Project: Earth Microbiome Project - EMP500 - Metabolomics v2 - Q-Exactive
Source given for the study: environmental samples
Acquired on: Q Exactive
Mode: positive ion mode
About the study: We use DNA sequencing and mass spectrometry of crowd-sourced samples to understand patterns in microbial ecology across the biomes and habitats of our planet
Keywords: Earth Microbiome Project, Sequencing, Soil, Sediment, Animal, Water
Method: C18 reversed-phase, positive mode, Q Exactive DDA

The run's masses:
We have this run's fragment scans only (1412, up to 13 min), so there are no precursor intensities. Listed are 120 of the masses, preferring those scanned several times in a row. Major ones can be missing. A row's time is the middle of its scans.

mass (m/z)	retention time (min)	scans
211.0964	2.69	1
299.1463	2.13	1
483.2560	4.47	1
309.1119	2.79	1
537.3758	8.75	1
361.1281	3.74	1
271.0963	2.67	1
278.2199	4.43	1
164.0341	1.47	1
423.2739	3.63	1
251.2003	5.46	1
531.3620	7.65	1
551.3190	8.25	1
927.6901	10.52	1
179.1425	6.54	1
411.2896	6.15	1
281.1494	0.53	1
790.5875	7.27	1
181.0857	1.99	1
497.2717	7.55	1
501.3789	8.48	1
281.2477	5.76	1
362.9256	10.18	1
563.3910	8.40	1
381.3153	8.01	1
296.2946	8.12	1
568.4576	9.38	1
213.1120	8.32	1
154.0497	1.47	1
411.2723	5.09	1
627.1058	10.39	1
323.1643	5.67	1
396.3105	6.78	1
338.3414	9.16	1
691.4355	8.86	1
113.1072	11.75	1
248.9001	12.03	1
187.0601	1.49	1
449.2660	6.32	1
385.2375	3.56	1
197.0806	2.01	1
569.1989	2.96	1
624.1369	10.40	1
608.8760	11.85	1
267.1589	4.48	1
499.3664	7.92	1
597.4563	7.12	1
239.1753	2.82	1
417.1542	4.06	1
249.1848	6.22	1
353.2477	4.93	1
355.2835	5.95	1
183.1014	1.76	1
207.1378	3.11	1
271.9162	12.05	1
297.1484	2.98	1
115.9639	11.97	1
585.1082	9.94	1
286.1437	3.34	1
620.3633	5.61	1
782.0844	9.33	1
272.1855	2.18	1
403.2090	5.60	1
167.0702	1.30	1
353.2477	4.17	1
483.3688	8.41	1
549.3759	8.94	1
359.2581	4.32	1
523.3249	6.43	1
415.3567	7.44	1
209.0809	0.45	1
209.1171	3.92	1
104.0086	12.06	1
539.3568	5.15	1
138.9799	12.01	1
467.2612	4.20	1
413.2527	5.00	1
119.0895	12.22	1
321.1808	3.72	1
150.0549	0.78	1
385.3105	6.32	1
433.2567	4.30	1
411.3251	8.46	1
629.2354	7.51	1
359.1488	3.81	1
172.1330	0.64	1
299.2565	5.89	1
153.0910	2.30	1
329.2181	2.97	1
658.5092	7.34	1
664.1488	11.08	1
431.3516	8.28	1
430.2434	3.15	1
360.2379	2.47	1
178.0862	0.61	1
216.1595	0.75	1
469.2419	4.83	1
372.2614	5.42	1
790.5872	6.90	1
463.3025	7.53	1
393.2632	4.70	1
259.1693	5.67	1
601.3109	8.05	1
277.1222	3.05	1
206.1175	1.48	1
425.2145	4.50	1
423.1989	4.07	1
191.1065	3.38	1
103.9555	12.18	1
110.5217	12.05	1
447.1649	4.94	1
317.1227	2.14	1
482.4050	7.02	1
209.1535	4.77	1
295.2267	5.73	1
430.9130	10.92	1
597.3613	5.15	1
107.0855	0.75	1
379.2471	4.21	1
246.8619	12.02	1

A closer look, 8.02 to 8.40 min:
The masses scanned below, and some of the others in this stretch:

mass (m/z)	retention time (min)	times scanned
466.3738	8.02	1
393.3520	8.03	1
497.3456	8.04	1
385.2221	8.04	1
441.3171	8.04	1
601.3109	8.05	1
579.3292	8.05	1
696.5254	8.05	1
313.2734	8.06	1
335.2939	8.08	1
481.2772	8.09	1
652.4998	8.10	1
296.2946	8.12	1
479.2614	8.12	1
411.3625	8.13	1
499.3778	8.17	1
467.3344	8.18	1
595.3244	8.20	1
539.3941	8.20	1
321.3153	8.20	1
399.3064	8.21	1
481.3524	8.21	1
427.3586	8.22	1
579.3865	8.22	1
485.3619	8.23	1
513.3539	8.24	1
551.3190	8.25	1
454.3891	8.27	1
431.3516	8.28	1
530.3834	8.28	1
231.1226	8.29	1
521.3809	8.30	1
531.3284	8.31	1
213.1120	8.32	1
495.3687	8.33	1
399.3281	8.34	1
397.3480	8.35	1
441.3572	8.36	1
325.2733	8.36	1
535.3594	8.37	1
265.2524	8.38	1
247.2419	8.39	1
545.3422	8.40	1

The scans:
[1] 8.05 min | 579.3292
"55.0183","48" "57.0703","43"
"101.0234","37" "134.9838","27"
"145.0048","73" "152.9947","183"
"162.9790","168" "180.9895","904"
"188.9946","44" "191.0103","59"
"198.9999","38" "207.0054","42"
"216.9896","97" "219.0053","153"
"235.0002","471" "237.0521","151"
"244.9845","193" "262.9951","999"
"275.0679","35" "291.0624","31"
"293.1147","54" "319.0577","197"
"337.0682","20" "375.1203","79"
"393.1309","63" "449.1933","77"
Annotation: Ion formula probably C28H52O10P+. (p = 0.67).
Assigned peaks: 449.1933 C20H34O9P+ (C8H18O lost); 393.1309 C16H26O9P+ (C12H26O lost); 293.1147 C12H22O6P+; 262.9951 C8H8O8P+; 244.9845 C8H6O7P+; 237.0521 C8H14O6P+; 235.0002 C7H8O7P+; 219.0053 C7H8O6P+; 216.9896 C7H6O6P+; 207.0054 C6H8O6P+; 191.0103 C6H8O5P+; 188.9946 C6H6O5P+; 180.9895 C4H6O6P+; 162.9790 C4H4O5P+; 152.9947 C3H6O5P+; 145.0048 C5H6O3P+; 57.0703 C4H9+; 55.0183 C3H3O+

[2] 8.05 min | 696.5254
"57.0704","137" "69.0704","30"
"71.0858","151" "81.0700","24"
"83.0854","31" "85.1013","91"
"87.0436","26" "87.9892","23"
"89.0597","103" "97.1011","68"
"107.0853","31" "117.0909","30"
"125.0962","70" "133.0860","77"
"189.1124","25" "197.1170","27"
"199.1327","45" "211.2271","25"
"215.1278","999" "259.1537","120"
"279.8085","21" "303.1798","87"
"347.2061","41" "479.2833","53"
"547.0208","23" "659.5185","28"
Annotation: Ion C36H74NO11+, likely [M+NH4]+ of C36H70O11; structure open. (p = 0.79).
Ranked candidates for C36H70O11 [M+NH4]+: CCCCCCCCCCCCCOCCOCCOCCOCCOCCOCCOCCOC(=O)CCCCCCCC(=O)O (in silico) (12%); other (88%)
Assigned peaks: 347.2061 C17H31O7+; 303.1798 C15H27O6+; 259.1537 C13H23O5+; 215.1278 C11H19O4+; 199.1327 C11H19O3+; 125.0962 C8H13O+; 97.1011 C7H13+; 89.0597 C4H9O2+; 85.1013 C6H13+; 71.0858 C5H11+; 57.0704 C4H9+

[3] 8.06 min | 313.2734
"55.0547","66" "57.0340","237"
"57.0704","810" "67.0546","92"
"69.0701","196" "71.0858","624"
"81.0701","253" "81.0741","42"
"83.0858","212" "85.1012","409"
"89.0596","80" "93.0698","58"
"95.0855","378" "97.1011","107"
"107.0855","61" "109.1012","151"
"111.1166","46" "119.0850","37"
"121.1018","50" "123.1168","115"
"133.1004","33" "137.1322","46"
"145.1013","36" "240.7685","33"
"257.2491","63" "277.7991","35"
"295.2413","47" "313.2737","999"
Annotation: Likely the lipid MG 16:0 (C19H38O4, [M+H-H2O]+). (p = 0.83).
Assigned peaks: 313.2737 C19H37O3+ (precursor); 145.1013 C11H13+; 137.1322 C10H17+ (C9H20O3 lost); 123.1168 C9H15+ (C10H22O3 lost); 119.0850 C9H11+; 111.1166 C8H15+; 109.1012 C8H13+; 107.0855 C8H11+; 97.1011 C7H13+; 95.0855 C7H11+; 93.0698 C7H9+; 85.1012 C6H13+; 83.0858 C6H11+; 81.0701 C6H9+; 71.0858 C5H11+; 69.0701 C5H9+; 67.0546 C5H7+; 57.0704 C4H9+; 57.0340 C3H5O+; 55.0547 C4H7+

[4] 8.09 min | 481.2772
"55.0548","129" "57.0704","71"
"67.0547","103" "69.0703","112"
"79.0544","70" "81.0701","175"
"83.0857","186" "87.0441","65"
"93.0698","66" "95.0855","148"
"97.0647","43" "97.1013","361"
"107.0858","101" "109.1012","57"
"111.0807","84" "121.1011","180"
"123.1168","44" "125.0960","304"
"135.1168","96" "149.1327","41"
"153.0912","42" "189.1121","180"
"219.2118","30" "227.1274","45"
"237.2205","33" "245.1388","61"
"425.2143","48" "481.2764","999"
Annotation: Ion C24H42NaO8+, likely [M+Na]+ of C24H42O8; structure open. (p = 0.87). Class: Carboxylic acids and derivatives. Another ion of the same compound would help confirm this.
Assigned peaks: 481.2764 C24H42NaO8+ (precursor); 425.2143 C20H34NaO8+ (C4H8 lost); 245.1388 C12H21O5+; 237.2205 C16H29O+; 227.1274 C12H19O4+; 189.1121 C9H17O4+; 153.0912 C9H13O2+; 149.1327 C11H17+; 135.1168 C10H15+; 125.0960 C8H13O+; 123.1168 C9H15+; 111.0807 C7H11O+; 109.1012 C8H13+; 107.0858 C8H11+; 97.1013 C7H13+; 97.0647 C6H9O+; 95.0855 C7H11+; 93.0698 C7H9+; 87.0441 C4H7O2+; 83.0857 C6H11+; 81.0701 C6H9+; 79.0544 C6H7+; 69.0703 C5H9+; 67.0547 C5H7+; 57.0704 C4H9+; 55.0548 C4H7+

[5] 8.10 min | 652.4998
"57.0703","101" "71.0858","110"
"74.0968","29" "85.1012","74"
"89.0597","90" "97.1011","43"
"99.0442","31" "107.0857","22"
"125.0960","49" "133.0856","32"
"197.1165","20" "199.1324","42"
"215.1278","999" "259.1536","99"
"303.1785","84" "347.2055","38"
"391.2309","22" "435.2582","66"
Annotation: Ion formula probably C34H70NO10+. (p = 0.68).
Assigned peaks: 259.1536 C13H23O5+; 215.1278 C11H19O4+; 199.1324 C11H19O3+; 125.0960 C8H13O+; 97.1011 C7H13+; 85.1012 C6H13+; 71.0858 C5H11+; 57.0703 C4H9+

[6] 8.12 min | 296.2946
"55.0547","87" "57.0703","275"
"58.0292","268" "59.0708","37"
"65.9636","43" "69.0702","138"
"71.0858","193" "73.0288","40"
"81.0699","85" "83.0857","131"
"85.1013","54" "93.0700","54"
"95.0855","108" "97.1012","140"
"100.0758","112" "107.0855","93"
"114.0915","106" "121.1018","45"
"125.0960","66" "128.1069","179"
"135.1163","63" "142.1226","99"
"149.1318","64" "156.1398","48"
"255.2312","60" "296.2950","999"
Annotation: Tentatively the lipid FA 18:1 amide of methylamine (C19H37NO, [M+H]+). (p = 0.55).
Assigned peaks: 296.2950 C19H38NO+ (precursor); 149.1318 C11H17+; 142.1226 C8H16NO+ (C11H22 lost); 135.1163 C10H15+; 128.1069 C7H14NO+ (C12H24 lost); 125.0960 C8H13O+ (C11H25N lost); 114.0915 C6H12NO+ (C13H26 lost); 107.0855 C8H11+; 100.0758 C5H10NO+ (C14H28 lost); 97.1012 C7H13+ (C12H25NO lost); 95.0855 C7H11+; 93.0700 C7H9+; 85.1013 C6H13+; 83.0857 C6H11+; 81.0699 C6H9+; 71.0858 C5H11+; 69.0702 C5H9+; 58.0292 C2H4NO+; 57.0703 C4H9+; 55.0547 C4H7+

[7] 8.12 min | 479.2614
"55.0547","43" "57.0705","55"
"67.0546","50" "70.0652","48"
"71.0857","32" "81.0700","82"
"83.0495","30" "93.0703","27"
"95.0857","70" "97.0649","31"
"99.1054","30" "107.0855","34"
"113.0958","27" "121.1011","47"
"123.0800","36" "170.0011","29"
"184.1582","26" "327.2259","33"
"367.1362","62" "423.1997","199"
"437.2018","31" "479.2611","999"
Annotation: Losses from the precursor: C4H8 to 423.1997. Small ions: 123.0800 C8H11O+, 113.0958 C7H13O+, 107.0855 C8H11+, 97.0649 C6H9O+, 95.0857 C7H11+, 83.0495 C5H7O+, 81.0700 C6H9+, 71.0857 C5H11+, 70.0652 C4H8N+, 67.0546 C5H7+. Possible markers: 70.0652 (proline immonium).

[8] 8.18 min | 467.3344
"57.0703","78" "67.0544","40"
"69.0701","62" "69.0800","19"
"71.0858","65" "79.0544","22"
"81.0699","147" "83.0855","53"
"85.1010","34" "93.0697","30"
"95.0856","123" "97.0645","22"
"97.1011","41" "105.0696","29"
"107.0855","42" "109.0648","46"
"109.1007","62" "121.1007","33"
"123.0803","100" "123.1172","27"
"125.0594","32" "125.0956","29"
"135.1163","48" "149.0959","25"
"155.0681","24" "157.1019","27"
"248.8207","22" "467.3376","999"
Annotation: Small ions: 149.0959 C10H13O+, 135.1163 C10H15+, 125.0956 C8H13O+, 125.0594 C7H9O2+, 123.1172 C9H15+, 123.0803 C8H11O+, 109.1007 C8H13+, 109.0648 C7H9O+, 107.0855 C8H11+, 105.0696 C8H9+, 97.1011 C7H13+, 97.0645 C6H9O+, 95.0856 C7H11+, 93.0697 C7H9+, 85.1010 C6H13+, 83.0855 C6H11+, 81.0699 C6H9+, 79.0544 C6H7+, 71.0858 C5H11+, 69.0701 C5H9+, 67.0544 C5H7+, 57.0703 C4H9+.

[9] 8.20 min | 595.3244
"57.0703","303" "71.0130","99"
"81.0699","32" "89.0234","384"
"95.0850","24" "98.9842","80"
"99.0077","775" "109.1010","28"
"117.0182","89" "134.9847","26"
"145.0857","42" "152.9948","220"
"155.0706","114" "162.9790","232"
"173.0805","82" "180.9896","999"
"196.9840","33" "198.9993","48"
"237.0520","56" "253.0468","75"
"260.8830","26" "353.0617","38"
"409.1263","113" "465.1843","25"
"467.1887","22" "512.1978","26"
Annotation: Ion formula probably C28H52O11P+. (p = 0.65).
Assigned peaks: 409.1263 C16H26O10P+ (C12H26O lost); 253.0468 C8H14O7P+; 237.0520 C8H14O6P+; 198.9993 C4H8O7P+; 180.9896 C4H6O6P+; 173.0805 C8H13O4+; 162.9790 C4H4O5P+; 155.0706 C8H11O3+; 152.9948 C3H6O5P+; 145.0857 C7H13O3+; 117.0182 C4H5O4+; 99.0077 C4H3O3+; 98.9842 H4O4P+; 89.0234 C3H5O3+; 71.0130 C3H3O2+; 57.0703 C4H9+

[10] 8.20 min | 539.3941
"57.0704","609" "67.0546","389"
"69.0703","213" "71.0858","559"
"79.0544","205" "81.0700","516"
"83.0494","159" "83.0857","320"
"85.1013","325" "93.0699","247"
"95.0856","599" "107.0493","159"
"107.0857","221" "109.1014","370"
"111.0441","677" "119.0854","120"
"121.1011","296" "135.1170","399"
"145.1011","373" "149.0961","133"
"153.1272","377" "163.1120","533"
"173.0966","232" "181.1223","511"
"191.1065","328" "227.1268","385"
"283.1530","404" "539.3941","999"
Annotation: The ion is C31H55O7+. (p = 0.93).
Assigned peaks: 539.3941 C31H55O7+ (precursor); 283.1530 C15H23O5+; 227.1268 C12H19O4+; 191.1065 C12H15O2+; 181.1223 C11H17O2+; 173.0966 C12H13O+; 163.1120 C11H15O+; 153.1272 C10H17O+; 149.0961 C10H13O+; 145.1011 C11H13+; 135.1170 C10H15+; 119.0854 C9H11+; 111.0441 C6H7O2+; 109.1014 C8H13+; 107.0857 C8H11+; 107.0493 C7H7O+; 95.0856 C7H11+; 93.0699 C7H9+; 85.1013 C6H13+; 83.0857 C6H11+; 83.0494 C5H7O+; 81.0700 C6H9+; 79.0544 C6H7+; 71.0858 C5H11+; 69.0703 C5H9+; 67.0546 C5H7+; 57.0704 C4H9+

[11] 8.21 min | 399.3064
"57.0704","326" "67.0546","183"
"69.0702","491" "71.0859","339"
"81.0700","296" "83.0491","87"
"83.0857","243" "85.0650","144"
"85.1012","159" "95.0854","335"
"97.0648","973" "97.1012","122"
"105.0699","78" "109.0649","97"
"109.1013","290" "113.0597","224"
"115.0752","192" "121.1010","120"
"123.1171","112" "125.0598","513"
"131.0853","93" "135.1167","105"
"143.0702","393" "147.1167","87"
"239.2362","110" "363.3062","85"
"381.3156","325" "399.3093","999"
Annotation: Small ions: 147.1167 C11H15+, 143.0702 C7H11O3+, 135.1167 C10H15+, 131.0853 C10H11+, 125.0598 C7H9O2+, 123.1171 C9H15+, 115.0752 C6H11O2+, 113.0597 C6H9O2+, 109.1013 C8H13+, 109.0649 C7H9O+, 105.0699 C8H9+, 97.1012 C7H13+, 97.0648 C6H9O+, 95.0854 C7H11+, 85.1012 C6H13+, 85.0650 C5H9O+, 83.0857 C6H11+, 83.0491 C5H7O+, 81.0700 C6H9+, 71.0859 C5H11+, 69.0702 C5H9+, 67.0546 C5H7+.

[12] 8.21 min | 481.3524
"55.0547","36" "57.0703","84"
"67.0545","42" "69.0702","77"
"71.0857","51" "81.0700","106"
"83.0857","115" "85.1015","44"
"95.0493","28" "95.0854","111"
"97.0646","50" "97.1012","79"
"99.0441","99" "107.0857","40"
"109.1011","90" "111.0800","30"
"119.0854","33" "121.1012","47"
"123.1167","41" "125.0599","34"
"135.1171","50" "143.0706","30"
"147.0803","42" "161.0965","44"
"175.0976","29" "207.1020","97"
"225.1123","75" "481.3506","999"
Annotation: Ion formula probably C28H49O6+. A better scan would help confirm this. (p = 0.80).
Assigned peaks: 481.3506 C28H49O6+ (precursor); 225.1123 C12H17O4+; 207.1020 C12H15O3+; 161.0965 C11H13O+; 147.0803 C10H11O+; 143.0706 C7H11O3+; 135.1171 C10H15+; 125.0599 C7H9O2+; 123.1167 C9H15+; 119.0854 C9H11+; 111.0800 C7H11O+; 109.1011 C8H13+; 107.0857 C8H11+; 99.0441 C5H7O2+; 97.1012 C7H13+; 97.0646 C6H9O+; 95.0854 C7H11+; 95.0493 C6H7O+; 85.1015 C6H13+; 83.0857 C6H11+; 81.0700 C6H9+; 71.0857 C5H11+; 69.0702 C5H9+; 67.0545 C5H7+; 57.0703 C4H9+; 55.0547 C4H7+

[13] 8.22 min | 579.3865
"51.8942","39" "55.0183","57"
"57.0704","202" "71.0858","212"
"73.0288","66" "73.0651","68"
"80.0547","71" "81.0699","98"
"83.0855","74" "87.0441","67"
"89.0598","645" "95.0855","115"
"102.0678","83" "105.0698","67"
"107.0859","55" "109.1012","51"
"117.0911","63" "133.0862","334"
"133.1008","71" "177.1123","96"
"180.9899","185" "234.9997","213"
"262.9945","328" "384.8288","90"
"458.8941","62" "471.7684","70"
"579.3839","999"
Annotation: Ion formula probably C31H56NaO8+.
Assigned peaks: 579.3839 C31H56NaO8+ (precursor); 117.0911 C6H13O2+; 109.1012 C8H13+; 107.0859 C8H11+; 105.0698 C8H9+; 95.0855 C7H11+; 87.0441 C4H7O2+; 83.0855 C6H11+; 81.0699 C6H9+; 73.0651 C4H9O+; 73.0288 C3H5O2+; 71.0858 C5H11+; 57.0704 C4H9+; 55.0183 C3H3O+

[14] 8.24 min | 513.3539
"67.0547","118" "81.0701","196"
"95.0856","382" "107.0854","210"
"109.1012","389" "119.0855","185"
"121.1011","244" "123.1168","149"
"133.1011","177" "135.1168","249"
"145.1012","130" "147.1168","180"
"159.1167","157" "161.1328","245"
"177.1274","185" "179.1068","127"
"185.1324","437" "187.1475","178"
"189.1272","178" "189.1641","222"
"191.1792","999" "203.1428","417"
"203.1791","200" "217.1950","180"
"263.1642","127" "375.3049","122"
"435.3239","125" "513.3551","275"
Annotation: Ion C30H50NaO5+, likely [M+Na]+ of C30H50O5; structure open. A better scan would help confirm this. (p = 0.79).
Assigned peaks: 513.3551 C30H50NaO5+ (precursor); 435.3239 C28H44NaO2+ (C2H6O3 lost); 375.3049 C28H39+; 263.1642 C16H23O3+; 217.1950 C16H25+; 203.1791 C15H23+; 203.1428 C14H19O+; 191.1792 C14H23+; 189.1641 C14H21+; 189.1272 C13H17O+; 187.1475 C14H19+; 185.1324 C14H17+; 179.1068 C11H15O2+; 177.1274 C12H17O+; 161.1328 C12H17+; 159.1167 C12H15+; 147.1168 C11H15+; 145.1012 C11H13+; 135.1168 C10H15+; 123.1168 C9H15+; 119.0855 C9H11+; 109.1012 C8H13+; 107.0854 C8H11+; 95.0856 C7H11+; 81.0701 C6H9+; 67.0547 C5H7+

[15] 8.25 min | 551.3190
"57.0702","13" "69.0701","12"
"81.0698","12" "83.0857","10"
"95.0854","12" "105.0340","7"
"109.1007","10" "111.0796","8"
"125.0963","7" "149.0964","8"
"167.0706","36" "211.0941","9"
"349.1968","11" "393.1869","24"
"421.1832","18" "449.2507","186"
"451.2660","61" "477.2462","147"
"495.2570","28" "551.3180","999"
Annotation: Ion C28H48NaO9+, likely [M+Na]+ of C28H48O9; structure open. Another ion of the same compound would help confirm this. (p = 0.81).
Assigned peaks: 551.3180 C28H48NaO9+ (precursor); 495.2570 C24H40NaO9+ (C4H8 lost); 477.2462 C24H38NaO8+ (C4H10O lost); 451.2660 C23H40NaO7+ (C5H8O2 lost); 449.2507 C23H38NaO7+ (C5H10O2 lost); 421.1832 C20H30NaO8+ (C8H18O lost); 393.1869 C19H30NaO7+ (C9H18O2 lost); 211.0941 C9H16NaO4+; 167.0706 C9H11O3+; 149.0964 C10H13O+; 111.0796 C7H11O+; 109.1007 C8H13+; 95.0854 C7H11+; 83.0857 C6H11+; 81.0698 C6H9+; 69.0701 C5H9+; 57.0702 C4H9+

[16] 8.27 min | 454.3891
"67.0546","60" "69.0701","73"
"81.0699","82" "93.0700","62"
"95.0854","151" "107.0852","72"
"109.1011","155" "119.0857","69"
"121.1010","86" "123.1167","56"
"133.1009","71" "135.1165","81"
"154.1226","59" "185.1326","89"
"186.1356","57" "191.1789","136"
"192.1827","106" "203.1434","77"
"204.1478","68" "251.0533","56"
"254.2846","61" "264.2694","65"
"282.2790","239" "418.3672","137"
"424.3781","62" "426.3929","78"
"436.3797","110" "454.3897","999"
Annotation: Ion formula probably C27H52NO4+. (p = 0.78).
Assigned peaks: 454.3897 C27H52NO4+ (precursor); 426.3929 C26H52NO3+ (CO lost); 424.3781 C26H50NO3+ (CH2O lost); 418.3672 C27H48NO2+ (2 H2O lost); 282.2790 C18H36NO+ (C9H16O3 lost); 264.2694 C18H34N+ (C9H18O4 lost); 254.2846 C17H36N+; 203.1434 C14H19O+; 191.1789 C14H23+; 185.1326 C14H17+; 154.1226 C9H16NO+; 135.1165 C10H15+; 123.1167 C9H15+; 119.0857 C9H11+; 109.1011 C8H13+; 107.0852 C8H11+; 95.0854 C7H11+; 93.0700 C7H9+; 81.0699 C6H9+; 69.0701 C5H9+; 67.0546 C5H7+

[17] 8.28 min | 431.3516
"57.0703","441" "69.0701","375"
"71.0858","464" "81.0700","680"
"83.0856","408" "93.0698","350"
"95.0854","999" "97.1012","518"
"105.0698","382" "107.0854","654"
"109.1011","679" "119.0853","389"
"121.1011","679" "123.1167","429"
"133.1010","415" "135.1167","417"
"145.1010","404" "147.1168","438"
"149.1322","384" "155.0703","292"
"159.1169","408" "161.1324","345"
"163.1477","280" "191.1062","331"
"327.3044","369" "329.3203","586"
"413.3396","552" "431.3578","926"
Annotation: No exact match. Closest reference: 22R-hydroxycholesterol (LMST01010086), CC(C)CCC(O)C(C)C1CCC2C3CC=C4CC(O)CCC4(C)C3CCC12C ([M+H-H2O]+ 385.3465), shifted by +46.0055 (+CH2O2). That gives C28H47O3+. The link is tentative.
Assigned peaks: 191.1062 C12H15O2+; 163.1477 C12H19+; 161.1324 C12H17+; 159.1169 C12H15+; 149.1322 C11H17+; 147.1168 C11H15+; 145.1010 C11H13+; 135.1167 C10H15+; 123.1167 C9H15+; 119.0853 C9H11+; 109.1011 C8H13+; 107.0854 C8H11+; 105.0698 C8H9+; 97.1012 C7H13+; 95.0854 C7H11+; 93.0698 C7H9+; 83.0856 C6H11+; 81.0700 C6H9+; 71.0858 C5H11+; 69.0701 C5H9+; 57.0703 C4H9+

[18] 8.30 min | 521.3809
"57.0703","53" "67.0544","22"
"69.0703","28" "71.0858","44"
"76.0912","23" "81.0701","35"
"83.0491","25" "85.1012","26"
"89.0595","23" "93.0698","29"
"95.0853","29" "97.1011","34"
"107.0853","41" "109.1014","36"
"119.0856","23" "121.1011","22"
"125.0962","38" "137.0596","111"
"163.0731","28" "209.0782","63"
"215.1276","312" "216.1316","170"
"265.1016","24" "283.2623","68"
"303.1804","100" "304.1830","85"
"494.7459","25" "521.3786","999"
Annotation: Small ions: 137.0596 C8H9O2+, 125.0962 C8H13O+, 119.0856 C9H11+, 109.1014 C8H13+, 107.0853 C8H11+, 97.1011 C7H13+, 95.0853 C7H11+, 93.0698 C7H9+, 89.0595 C4H9O2+, 85.1012 C6H13+, 83.0491 C5H7O+, 81.0701 C6H9+, 71.0858 C5H11+, 69.0703 C5H9+, 67.0544 C5H7+, 57.0703 C4H9+.

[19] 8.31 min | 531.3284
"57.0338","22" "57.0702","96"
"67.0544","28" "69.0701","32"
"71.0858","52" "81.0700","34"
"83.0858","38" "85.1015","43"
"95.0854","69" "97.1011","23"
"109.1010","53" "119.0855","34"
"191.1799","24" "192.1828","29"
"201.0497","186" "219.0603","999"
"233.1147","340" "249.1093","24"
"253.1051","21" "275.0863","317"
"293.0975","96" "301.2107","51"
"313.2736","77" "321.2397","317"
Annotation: Small ions: 109.1010 C8H13+, 95.0854 C7H11+, 71.0858 C5H11+, 57.0702 C4H9+.

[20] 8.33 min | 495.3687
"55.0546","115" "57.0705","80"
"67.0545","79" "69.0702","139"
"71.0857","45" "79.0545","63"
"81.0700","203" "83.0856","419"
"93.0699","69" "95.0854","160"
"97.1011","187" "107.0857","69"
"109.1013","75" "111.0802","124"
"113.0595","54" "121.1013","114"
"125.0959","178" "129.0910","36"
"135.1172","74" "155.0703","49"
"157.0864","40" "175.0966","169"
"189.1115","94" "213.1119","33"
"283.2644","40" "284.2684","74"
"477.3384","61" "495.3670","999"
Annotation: Candidate ion formulas, none certain: C29H51O6+ 0.62. If right, neutral C29H50O6, [M+H]+. Under C29H51O6+: assigned product ions: 213.1119 C11H17O4+, 189.1115 C9H17O4+, 175.0966 C8H15O4+, 157.0864 C8H13O3+, 155.0703 C8H11O3+, 135.1172 C10H15+, 129.0910 C7H13O2+, 125.0959 C8H13O+, 113.0595 C6H9O2+, 111.0802 C7H11O+, 109.1013 C8H13+, 107.0857 C8H11+, 97.1011 C7H13+, 95.0854 C7H11+, 93.0699 C7H9+, 83.0856 C6H11+, 81.0700 C6H9+, 79.0545 C6H7+, 71.0857 C5H11+, 69.0702 C5H9+, 67.0545 C5H7+, 57.0705 C4H9+, 55.0546 C4H7+.

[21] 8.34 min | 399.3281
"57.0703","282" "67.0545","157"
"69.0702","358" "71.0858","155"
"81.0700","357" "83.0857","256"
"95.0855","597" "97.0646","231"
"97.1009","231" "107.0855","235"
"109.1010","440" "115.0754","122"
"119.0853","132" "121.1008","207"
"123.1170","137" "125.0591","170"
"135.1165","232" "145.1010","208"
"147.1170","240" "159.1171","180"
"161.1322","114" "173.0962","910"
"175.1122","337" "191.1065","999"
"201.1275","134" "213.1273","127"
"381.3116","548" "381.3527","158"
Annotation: Small ions: 161.1322 C12H17+, 159.1171 C12H15+, 147.1170 C11H15+, 145.1010 C11H13+, 135.1165 C10H15+, 123.1170 C9H15+, 119.0853 C9H11+, 115.0754 C6H11O2+, 109.1010 C8H13+, 107.0855 C8H11+, 97.1009 C7H13+, 97.0646 C6H9O+, 95.0855 C7H11+, 83.0857 C6H11+, 81.0700 C6H9+, 71.0858 C5H11+, 69.0702 C5H9+, 67.0545 C5H7+, 57.0703 C4H9+. Candidate ion formulas, none certain: C24H47O2S+ 0.21.

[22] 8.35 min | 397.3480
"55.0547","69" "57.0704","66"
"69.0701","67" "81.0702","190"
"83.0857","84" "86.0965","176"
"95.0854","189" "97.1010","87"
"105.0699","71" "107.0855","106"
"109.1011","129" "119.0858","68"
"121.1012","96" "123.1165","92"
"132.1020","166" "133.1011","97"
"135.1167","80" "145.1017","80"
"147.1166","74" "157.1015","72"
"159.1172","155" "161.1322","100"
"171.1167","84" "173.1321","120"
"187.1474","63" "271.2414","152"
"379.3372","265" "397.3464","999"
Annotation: Losses from the precursor: H2O to 379.3372. Small ions: 173.1321 C13H17+, 171.1167 C13H15+, 161.1322 C12H17+, 159.1172 C12H15+, 157.1015 C12H13+, 147.1166 C11H15+, 135.1167 C10H15+, 132.1020 C6H14NO2+, 123.1165 C9H15+, 119.0858 C9H11+, 109.1011 C8H13+, 107.0855 C8H11+, 105.0699 C8H9+, 97.1010 C7H13+, 95.0854 C7H11+, 86.0965 C5H12N+, 83.0857 C6H11+, 81.0702 C6H9+, 69.0701 C5H9+. Possible markers: 86.0965 (leucine or isoleucine immonium).

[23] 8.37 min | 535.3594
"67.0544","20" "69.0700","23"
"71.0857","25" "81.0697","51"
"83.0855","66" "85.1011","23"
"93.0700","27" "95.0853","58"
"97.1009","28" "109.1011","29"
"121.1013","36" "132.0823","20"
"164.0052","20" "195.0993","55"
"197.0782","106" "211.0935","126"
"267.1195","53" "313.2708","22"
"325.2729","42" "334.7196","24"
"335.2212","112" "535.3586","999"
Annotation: Ion formula probably C29H52NaO7+. A better scan would help confirm this. (p = 0.65).
Assigned peaks: 535.3586 C29H52NaO7+ (precursor); 335.2212 C20H31O4+; 325.2729 C20H37O3+; 267.1195 C12H20NaO5+; 211.0935 C9H16NaO4+; 197.0782 C8H14NaO4+; 195.0993 C9H16NaO3+; 109.1011 C8H13+; 97.1009 C7H13+; 95.0853 C7H11+; 93.0700 C7H9+; 85.1011 C6H13+; 83.0855 C6H11+; 81.0697 C6H9+; 71.0857 C5H11+; 69.0700 C5H9+; 67.0544 C5H7+

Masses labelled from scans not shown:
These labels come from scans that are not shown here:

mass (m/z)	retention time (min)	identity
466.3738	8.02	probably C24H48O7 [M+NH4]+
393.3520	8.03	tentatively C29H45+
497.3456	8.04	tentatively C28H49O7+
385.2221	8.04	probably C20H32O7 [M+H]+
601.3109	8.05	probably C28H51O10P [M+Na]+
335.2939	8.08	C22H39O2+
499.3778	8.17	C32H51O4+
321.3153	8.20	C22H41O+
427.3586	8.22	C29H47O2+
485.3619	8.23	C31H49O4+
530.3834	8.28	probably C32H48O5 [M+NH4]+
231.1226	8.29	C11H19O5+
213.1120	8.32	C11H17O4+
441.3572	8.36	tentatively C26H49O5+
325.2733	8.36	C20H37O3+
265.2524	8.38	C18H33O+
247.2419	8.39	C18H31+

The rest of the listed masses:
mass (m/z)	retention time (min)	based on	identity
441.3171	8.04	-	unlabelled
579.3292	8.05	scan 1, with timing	probably [M+H]+ of the molecule that gives 601.3109 (C28H51O10P)
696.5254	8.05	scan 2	probably C36H70O11 [M+NH4]+
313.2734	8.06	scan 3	likely MG 16:0, C19H38O4 [M+H-H2O]+
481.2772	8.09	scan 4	probably C24H42O8 [M+Na]+
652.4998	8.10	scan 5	tentatively C34H70NO10+
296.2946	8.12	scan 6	tentatively FA 18:1 amide of methylamine, C19H37NO [M+H]+
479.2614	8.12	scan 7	unlabelled
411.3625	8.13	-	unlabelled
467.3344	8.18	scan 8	unlabelled
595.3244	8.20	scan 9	tentatively C28H52O11P+
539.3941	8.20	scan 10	C31H55O7+
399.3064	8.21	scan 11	unlabelled
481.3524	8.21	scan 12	tentatively C28H49O6+
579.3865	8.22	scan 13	tentatively C31H56NaO8+
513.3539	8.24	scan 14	probably C30H50O5 [M+Na]+
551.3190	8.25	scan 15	probably C28H48O9 [M+Na]+
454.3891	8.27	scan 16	tentatively C27H52NO4+
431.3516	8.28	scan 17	C28H47O3+
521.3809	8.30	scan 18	unlabelled
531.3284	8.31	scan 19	unlabelled
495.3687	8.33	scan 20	unlabelled
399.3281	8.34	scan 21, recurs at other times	unlabelled (perhaps background, or a peak's tail)
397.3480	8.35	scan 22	unlabelled
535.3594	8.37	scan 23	tentatively C29H52NaO7+
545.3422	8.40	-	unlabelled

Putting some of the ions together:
- At 8.05 min, 2 masses probably come from one molecule, C28H51O10P: 601.3109 [M+Na]+ and 579.3292 [M+H]+.